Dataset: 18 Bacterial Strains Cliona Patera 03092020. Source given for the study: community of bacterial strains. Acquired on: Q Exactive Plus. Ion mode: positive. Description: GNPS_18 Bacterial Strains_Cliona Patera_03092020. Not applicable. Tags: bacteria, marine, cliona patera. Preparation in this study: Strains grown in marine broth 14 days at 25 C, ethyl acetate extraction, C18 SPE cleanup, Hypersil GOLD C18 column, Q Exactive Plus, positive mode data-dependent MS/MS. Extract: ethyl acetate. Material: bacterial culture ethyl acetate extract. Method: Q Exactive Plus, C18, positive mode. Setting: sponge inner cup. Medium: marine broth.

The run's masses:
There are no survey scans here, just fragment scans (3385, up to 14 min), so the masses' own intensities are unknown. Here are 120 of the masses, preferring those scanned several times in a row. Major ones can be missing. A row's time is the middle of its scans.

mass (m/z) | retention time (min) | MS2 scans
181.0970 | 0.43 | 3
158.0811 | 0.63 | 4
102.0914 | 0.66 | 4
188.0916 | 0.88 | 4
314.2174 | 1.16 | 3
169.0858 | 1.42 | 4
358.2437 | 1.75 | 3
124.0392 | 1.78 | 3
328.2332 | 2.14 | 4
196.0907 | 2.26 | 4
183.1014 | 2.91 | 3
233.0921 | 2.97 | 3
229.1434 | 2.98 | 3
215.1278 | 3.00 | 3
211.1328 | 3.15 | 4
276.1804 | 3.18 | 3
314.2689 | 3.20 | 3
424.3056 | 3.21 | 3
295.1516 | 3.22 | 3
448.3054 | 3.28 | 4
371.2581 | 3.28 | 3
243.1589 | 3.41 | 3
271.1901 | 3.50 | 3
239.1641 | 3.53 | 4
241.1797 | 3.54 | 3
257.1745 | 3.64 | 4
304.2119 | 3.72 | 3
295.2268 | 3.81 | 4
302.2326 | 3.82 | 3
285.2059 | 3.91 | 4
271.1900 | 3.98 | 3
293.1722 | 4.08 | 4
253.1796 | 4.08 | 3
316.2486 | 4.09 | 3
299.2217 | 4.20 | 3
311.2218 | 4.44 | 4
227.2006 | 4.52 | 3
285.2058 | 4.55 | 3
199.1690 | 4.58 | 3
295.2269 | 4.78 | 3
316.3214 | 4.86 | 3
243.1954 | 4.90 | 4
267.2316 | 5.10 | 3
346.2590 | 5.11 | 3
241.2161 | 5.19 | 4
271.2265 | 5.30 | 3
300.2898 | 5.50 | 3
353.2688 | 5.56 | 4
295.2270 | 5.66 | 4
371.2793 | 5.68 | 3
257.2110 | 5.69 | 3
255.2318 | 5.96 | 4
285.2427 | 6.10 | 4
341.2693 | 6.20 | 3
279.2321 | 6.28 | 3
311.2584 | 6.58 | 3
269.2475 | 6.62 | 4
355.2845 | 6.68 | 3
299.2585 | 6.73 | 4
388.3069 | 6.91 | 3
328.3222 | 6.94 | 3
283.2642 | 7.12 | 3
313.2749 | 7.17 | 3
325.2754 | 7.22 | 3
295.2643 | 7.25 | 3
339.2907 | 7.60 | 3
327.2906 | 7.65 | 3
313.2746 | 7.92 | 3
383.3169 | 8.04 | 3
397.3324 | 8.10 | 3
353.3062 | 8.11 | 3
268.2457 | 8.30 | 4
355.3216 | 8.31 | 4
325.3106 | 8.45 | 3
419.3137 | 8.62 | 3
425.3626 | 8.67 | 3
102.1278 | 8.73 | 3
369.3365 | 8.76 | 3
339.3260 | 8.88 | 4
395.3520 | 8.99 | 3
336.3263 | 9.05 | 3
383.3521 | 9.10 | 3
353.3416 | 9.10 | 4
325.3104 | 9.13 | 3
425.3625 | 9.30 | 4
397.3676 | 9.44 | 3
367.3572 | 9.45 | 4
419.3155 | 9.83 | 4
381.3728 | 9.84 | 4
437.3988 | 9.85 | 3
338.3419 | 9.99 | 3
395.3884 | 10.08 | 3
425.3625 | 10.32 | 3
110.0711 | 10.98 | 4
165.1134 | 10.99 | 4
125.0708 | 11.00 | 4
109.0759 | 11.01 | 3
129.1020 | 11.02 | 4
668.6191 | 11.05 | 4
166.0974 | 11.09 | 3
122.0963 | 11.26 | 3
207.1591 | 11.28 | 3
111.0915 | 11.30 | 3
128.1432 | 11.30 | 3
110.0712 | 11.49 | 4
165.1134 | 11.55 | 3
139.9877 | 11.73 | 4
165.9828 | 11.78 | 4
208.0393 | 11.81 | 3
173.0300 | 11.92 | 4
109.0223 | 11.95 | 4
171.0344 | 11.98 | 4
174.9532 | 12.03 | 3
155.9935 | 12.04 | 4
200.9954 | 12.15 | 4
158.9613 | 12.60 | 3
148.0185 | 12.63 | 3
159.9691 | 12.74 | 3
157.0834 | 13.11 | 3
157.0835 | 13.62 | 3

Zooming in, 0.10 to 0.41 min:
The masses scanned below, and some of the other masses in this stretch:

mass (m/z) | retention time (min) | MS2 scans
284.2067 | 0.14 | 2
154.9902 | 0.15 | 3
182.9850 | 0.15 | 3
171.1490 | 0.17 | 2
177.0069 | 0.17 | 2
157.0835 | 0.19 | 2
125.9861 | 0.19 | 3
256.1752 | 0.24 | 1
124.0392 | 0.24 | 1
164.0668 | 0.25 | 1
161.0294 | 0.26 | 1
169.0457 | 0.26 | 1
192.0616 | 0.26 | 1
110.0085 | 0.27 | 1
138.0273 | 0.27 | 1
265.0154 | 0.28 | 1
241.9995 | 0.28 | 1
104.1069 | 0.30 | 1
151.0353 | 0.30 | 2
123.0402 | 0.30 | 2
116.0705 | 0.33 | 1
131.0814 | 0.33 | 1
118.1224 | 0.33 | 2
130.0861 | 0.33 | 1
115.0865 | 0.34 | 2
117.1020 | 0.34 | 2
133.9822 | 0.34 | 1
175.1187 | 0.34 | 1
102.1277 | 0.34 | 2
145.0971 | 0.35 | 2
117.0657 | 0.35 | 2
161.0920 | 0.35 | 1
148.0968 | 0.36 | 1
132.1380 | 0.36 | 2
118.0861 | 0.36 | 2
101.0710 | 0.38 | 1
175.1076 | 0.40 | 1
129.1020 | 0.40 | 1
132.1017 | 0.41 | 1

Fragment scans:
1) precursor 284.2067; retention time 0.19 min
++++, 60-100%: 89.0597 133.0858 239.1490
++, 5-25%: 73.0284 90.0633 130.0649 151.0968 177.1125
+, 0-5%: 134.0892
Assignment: Likely formula C12H26O6 ([M+NH4]+, ion C12H30NO6+). (p = 0.92).
Candidates for C12H26O6 [M+NH4]+, with the chance of each: 0.33 3,6,9,12,15-Pentaoxaheptadecan-1-ol, CCOCCOCCOCCOCCOCCO; 0.67 none of these
Peak formulas, by exact mass: 239.1490 = C10H23O6+ (C2H7N lost); 151.0968 = C6H15O4+; 133.0858 = C6H13O3+; 89.0597 = C4H9O2+; 73.0284 = C3H5O2+

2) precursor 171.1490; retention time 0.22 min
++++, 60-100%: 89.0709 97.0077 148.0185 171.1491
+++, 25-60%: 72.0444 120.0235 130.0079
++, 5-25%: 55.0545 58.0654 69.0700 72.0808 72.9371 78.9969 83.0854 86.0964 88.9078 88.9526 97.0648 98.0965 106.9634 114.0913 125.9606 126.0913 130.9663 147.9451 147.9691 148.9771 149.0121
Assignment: Tentative composition C9H19N2O+. This scan alone may not settle the call.

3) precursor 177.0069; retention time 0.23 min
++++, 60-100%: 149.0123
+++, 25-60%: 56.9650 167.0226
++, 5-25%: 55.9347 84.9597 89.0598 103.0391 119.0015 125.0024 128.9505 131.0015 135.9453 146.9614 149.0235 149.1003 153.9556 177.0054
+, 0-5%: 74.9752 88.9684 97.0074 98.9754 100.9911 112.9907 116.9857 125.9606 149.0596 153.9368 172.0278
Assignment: Likely metal adduct ion. (p = 0.85)

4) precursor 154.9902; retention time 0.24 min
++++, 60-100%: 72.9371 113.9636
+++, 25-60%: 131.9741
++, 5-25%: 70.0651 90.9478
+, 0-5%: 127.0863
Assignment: Likely inorganic or metal-containing ion. (p = 0.80)

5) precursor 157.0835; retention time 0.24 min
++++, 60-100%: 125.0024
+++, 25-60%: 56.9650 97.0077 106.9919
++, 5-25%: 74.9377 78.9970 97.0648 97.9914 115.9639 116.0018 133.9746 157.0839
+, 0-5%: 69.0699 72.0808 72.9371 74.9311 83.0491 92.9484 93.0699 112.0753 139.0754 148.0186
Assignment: Tentative composition C6H14NaO3+. This scan alone may not settle the call. Some main peaks are unassigned, so the spectrum may be mixed.

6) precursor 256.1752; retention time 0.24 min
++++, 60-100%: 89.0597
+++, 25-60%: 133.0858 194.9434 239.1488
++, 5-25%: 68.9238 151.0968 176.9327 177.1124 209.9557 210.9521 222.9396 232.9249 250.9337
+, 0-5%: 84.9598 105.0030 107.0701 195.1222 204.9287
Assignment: [M+NH4]+ of C10H22O6, probably pentaethylene glycol, OCCOCCOCCOCCOCCO. (p = 0.71). Likely class: Organooxygen compounds.
Candidates for C10H22O6 [M+NH4]+, with the chance of each: 0.71 pentaethylene glycol, OCCOCCOCCOCCOCCO; 0.29 none of these
Peak formulas, by exact mass: 239.1488 = C10H23O6+ (NH3 lost); 195.1222 = C8H19O5+ (piece *OCCOCCOCCOCCO); 177.1124 = C8H17O4+ (piece *CCOCCOCCOCCO); 151.0968 = C6H15O4+ (piece *OCCOCCOCCO); 133.0858 = C6H13O3+ (piece *CCOCCOCCO); 89.0597 = C4H9O2+ (piece *CCOCCO)

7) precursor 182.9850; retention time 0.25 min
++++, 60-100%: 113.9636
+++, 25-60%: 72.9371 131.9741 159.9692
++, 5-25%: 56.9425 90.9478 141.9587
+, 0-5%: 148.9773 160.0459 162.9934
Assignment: Likely inorganic or metal-containing ion. (p = 0.80)

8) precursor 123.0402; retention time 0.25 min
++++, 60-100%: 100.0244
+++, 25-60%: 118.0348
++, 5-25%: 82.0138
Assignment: Reads as magnesium adduct ion (MgC4H7N2O+). (p = 0.89)

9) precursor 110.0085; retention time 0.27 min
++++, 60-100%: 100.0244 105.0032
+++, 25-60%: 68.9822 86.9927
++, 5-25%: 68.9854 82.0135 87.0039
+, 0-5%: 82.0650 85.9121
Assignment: Reads as magnesium adduct ion (MgC3H4NO2+). (p = 0.96)

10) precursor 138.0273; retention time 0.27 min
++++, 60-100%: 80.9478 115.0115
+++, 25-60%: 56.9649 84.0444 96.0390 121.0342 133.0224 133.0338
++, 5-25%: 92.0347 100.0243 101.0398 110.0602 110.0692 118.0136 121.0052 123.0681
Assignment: Formula: undetermined. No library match.

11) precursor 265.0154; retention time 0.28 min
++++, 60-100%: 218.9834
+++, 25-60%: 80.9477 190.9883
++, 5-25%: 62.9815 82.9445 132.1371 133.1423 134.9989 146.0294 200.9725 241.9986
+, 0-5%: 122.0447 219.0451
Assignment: Likely inorganic or metal-containing ion. (p = 0.80)

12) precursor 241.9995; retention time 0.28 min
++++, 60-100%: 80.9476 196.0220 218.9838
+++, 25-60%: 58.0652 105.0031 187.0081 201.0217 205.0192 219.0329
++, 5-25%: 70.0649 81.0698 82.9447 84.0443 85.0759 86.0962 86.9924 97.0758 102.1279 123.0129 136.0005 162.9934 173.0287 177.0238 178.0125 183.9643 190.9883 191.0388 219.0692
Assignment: Likely inorganic or metal-containing ion. This scan alone may not settle the call. (p = 0.78)

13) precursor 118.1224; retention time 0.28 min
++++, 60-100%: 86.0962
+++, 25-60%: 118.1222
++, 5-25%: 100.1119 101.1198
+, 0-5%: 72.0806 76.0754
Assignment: Composition C6H16NO+; not identified further. (p = 1.00).
Candidates for C6H15NO [M+H]+, with the chance of each: 0.11 N,N-diethylethanamine oxide, CC[N+]([O-])(CC)CC; 0.89 none of these
Peak formulas, by exact mass: 118.1222 = precursor; 100.1119 = C6H14N+ (H2O lost); 86.0962 = C5H12N+ (CH4O lost)

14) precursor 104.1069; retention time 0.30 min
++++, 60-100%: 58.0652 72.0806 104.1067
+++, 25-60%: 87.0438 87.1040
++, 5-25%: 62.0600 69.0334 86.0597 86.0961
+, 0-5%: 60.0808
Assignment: Tentative composition C5H14NO+. The call may need more than this one scan. (p = 0.84).
Peak formulas, by exact mass: 104.1067 = precursor; 86.0961 = C5H12N+ (H2O lost); 72.0806 = C4H10N+ (CH4O lost); 62.0600 = C2H8NO+ (C3H6 lost); 60.0808 = C3H10N+ (C2H4O lost); 58.0652 = C3H8N+ (C2H6O lost)

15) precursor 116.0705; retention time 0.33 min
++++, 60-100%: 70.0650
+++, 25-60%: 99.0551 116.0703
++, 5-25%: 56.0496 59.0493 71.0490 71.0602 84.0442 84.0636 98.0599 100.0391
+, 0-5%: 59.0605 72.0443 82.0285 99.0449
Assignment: Tentatively Proline, O=C(O)C1CCCN1 (C5H9NO2, [M+H]+). (p = 0.67). Likely class: Carboxylic acids and derivatives.
Candidates for C5H9NO2 [M+H]+, with the chance of each: 0.67 Proline, O=C(O)C1CCCN1; 0.33 none of these
Peak formulas, by exact mass: 116.0703 = precursor; 100.0391 = C4H6NO2+ (CH4 lost); 99.0449 = C5H7O2+ (NH3 lost); 98.0599 = C5H8NO+ (H2O lost); 84.0442 = C4H6NO+ (CH4O lost); 71.0490 = C4H7O+ (CH3NO lost); 70.0650 = C4H8N+ (CH2O2 lost); 59.0493 = C3H7O+ (C2H3NO lost); 56.0496 = C3H6N+ (C2H4O2 lost)

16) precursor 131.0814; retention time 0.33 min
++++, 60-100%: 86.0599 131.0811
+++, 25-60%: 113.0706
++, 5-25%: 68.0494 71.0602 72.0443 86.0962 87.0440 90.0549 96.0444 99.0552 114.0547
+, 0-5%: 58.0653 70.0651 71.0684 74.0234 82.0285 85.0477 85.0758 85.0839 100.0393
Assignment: Composition C5H11N2O2+; not identified further. (p = 0.99).
Peak formulas, by exact mass: 131.0811 = precursor; 114.0547 = C5H8NO2+ (NH3 lost); 113.0706 = C5H9N2O+ (H2O lost); 99.0552 = C4H7N2O+ (CH4O lost); 96.0444 = C5H6NO+ (H2O + NH3 lost); 90.0549 = C3H8NO2+ (C2H3N lost); 87.0440 = C4H7O2+ (CH4N2 lost); 86.0599 = C4H8NO+ (CH3NO lost); 85.0758 = C4H9N2+ (CH2O2 lost); 82.0285 = C4H4NO+; 72.0443 = C3H6NO+ (C2H5NO lost); 71.0602 = C3H7N2+ (C2H4O2 lost); 68.0494 = C4H6N+ (CH5NO2 lost); 58.0653 = C3H8N+ (C2H3NO2 lost)

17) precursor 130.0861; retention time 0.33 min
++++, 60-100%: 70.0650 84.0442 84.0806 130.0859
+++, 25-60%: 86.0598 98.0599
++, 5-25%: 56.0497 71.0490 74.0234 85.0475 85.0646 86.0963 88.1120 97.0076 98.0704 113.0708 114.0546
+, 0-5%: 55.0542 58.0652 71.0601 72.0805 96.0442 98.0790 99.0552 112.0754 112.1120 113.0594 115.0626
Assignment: Composition C6H12NO2+; not identified further. (p = 1.00).
Peak formulas, by exact mass: 130.0859 = precursor; 114.0546 = C5H8NO2+ (CH4 lost); 113.0594 = C6H9O2+ (NH3 lost); 98.0599 = C5H8NO+ (CH4O lost); 86.0963 = C5H12N+ (CO2 lost); 86.0598 = C4H8NO+ (C2H4O lost); 85.0646 = C5H9O+ (CH3NO lost); 84.0806 = C5H10N+ (CH2O2 lost); 84.0442 = C4H6NO+ (C2H6O lost); 74.0234 = C2H4NO2+ (C4H8 lost); 71.0490 = C4H7O+ (C2H5NO lost); 70.0650 = C4H8N+ (C2H4O2 lost); 56.0497 = C3H6N+ (C3H6O2 lost); 55.0542 = C4H7+ (C2H5NO2 lost)

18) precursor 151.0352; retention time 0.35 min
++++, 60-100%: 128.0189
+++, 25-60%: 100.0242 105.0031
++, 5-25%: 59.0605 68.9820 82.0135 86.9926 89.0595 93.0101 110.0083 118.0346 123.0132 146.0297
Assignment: Reads as magnesium adduct ion (MgC5H7N2O2+). (p = 0.79)

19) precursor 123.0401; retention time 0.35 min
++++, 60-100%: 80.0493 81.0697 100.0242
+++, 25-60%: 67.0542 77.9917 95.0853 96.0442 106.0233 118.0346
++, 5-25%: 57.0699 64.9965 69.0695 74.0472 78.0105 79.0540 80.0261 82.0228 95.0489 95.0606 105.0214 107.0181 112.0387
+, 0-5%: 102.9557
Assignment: Reads as magnesium adduct ion (MgC4H7N2O+). This scan alone may not settle the call. (p = 0.90)

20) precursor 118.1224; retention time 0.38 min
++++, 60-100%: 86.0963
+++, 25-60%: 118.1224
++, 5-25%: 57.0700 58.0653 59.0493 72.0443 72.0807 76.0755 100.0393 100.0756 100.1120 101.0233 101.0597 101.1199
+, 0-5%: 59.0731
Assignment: Likely formula C6H15NO ([M+H]+, ion C6H16NO+). (p = 0.72).
Candidates for C6H15NO [M+H]+, with the chance of each: 0.23 N,N-diethylethanamine oxide, CC[N+]([O-])(CC)CC; 0.06 N-propylpropan-1-amine oxide, CCC[NH+]([O-])CCC; 0.71 none of these
Peak formulas, by exact mass: 118.1224 = precursor; 100.1120 = C6H14N+ (H2O lost); 86.0963 = C5H12N+ (CH4O lost); 76.0755 = C3H10NO+ (C3H6 lost); 72.0807 = C4H10N+ (C2H6O lost); 59.0493 = C3H7O+ (C3H9N lost); 58.0653 = C3H8N+ (C3H8O lost); 57.0700 = C4H9+ (C2H7NO lost)

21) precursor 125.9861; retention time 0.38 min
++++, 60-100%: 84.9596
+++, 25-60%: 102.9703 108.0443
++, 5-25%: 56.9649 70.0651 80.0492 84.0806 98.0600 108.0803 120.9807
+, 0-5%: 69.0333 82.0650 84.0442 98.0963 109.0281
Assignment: Reads as calcium adduct ion (CaC3H4NO2+). (p = 0.65)

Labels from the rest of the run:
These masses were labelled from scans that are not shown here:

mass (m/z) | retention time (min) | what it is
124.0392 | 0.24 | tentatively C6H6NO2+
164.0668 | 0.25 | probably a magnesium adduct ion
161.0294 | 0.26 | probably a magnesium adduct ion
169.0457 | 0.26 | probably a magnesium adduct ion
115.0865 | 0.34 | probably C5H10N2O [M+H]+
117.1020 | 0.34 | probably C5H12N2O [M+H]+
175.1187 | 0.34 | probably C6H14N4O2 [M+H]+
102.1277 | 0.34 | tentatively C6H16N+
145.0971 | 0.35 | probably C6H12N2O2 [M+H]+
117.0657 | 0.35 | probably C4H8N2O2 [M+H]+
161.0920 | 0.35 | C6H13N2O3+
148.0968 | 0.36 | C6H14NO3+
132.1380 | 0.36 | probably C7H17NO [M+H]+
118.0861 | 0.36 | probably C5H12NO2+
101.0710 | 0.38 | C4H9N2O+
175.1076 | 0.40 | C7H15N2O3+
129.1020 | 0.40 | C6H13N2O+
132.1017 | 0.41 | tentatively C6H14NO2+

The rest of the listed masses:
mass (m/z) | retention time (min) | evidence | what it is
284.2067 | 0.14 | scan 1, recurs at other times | probably C12H26O6 [M+NH4]+ (perhaps background, or a peak's tail)
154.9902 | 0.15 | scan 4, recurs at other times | probably an inorganic or metal-containing ion (perhaps background, or a peak's tail)
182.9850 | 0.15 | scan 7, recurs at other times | probably an inorganic or metal-containing ion (perhaps background, or a peak's tail)
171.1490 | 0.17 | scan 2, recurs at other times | tentatively C9H19N2O+ (perhaps background, or a peak's tail)
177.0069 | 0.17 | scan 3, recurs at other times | probably a metal adduct ion (perhaps background, or a peak's tail)
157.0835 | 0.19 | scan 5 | tentatively C6H14NaO3+ (the spectrum may be mixed)
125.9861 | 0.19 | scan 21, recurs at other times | probably a calcium adduct ion (perhaps background, or a peak's tail)
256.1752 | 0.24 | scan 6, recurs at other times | likely pentaethylene glycol, C10H22O6 [M+NH4]+, usually a lab contaminant (perhaps background, or a peak's tail)
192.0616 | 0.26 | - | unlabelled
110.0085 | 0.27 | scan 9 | probably a magnesium adduct ion
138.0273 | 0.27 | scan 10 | unlabelled
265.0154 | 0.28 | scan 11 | probably an inorganic or metal-containing ion
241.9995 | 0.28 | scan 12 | probably an inorganic or metal-containing ion
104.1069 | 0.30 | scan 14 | tentatively C5H14NO+
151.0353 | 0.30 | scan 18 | probably a magnesium adduct ion
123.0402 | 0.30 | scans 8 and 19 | probably a magnesium adduct ion
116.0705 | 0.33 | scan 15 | tentatively Proline, C5H9NO2 [M+H]+
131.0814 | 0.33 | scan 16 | C5H11N2O2+
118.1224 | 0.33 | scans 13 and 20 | probably C6H15NO [M+H]+
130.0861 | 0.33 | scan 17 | C6H12NO2+
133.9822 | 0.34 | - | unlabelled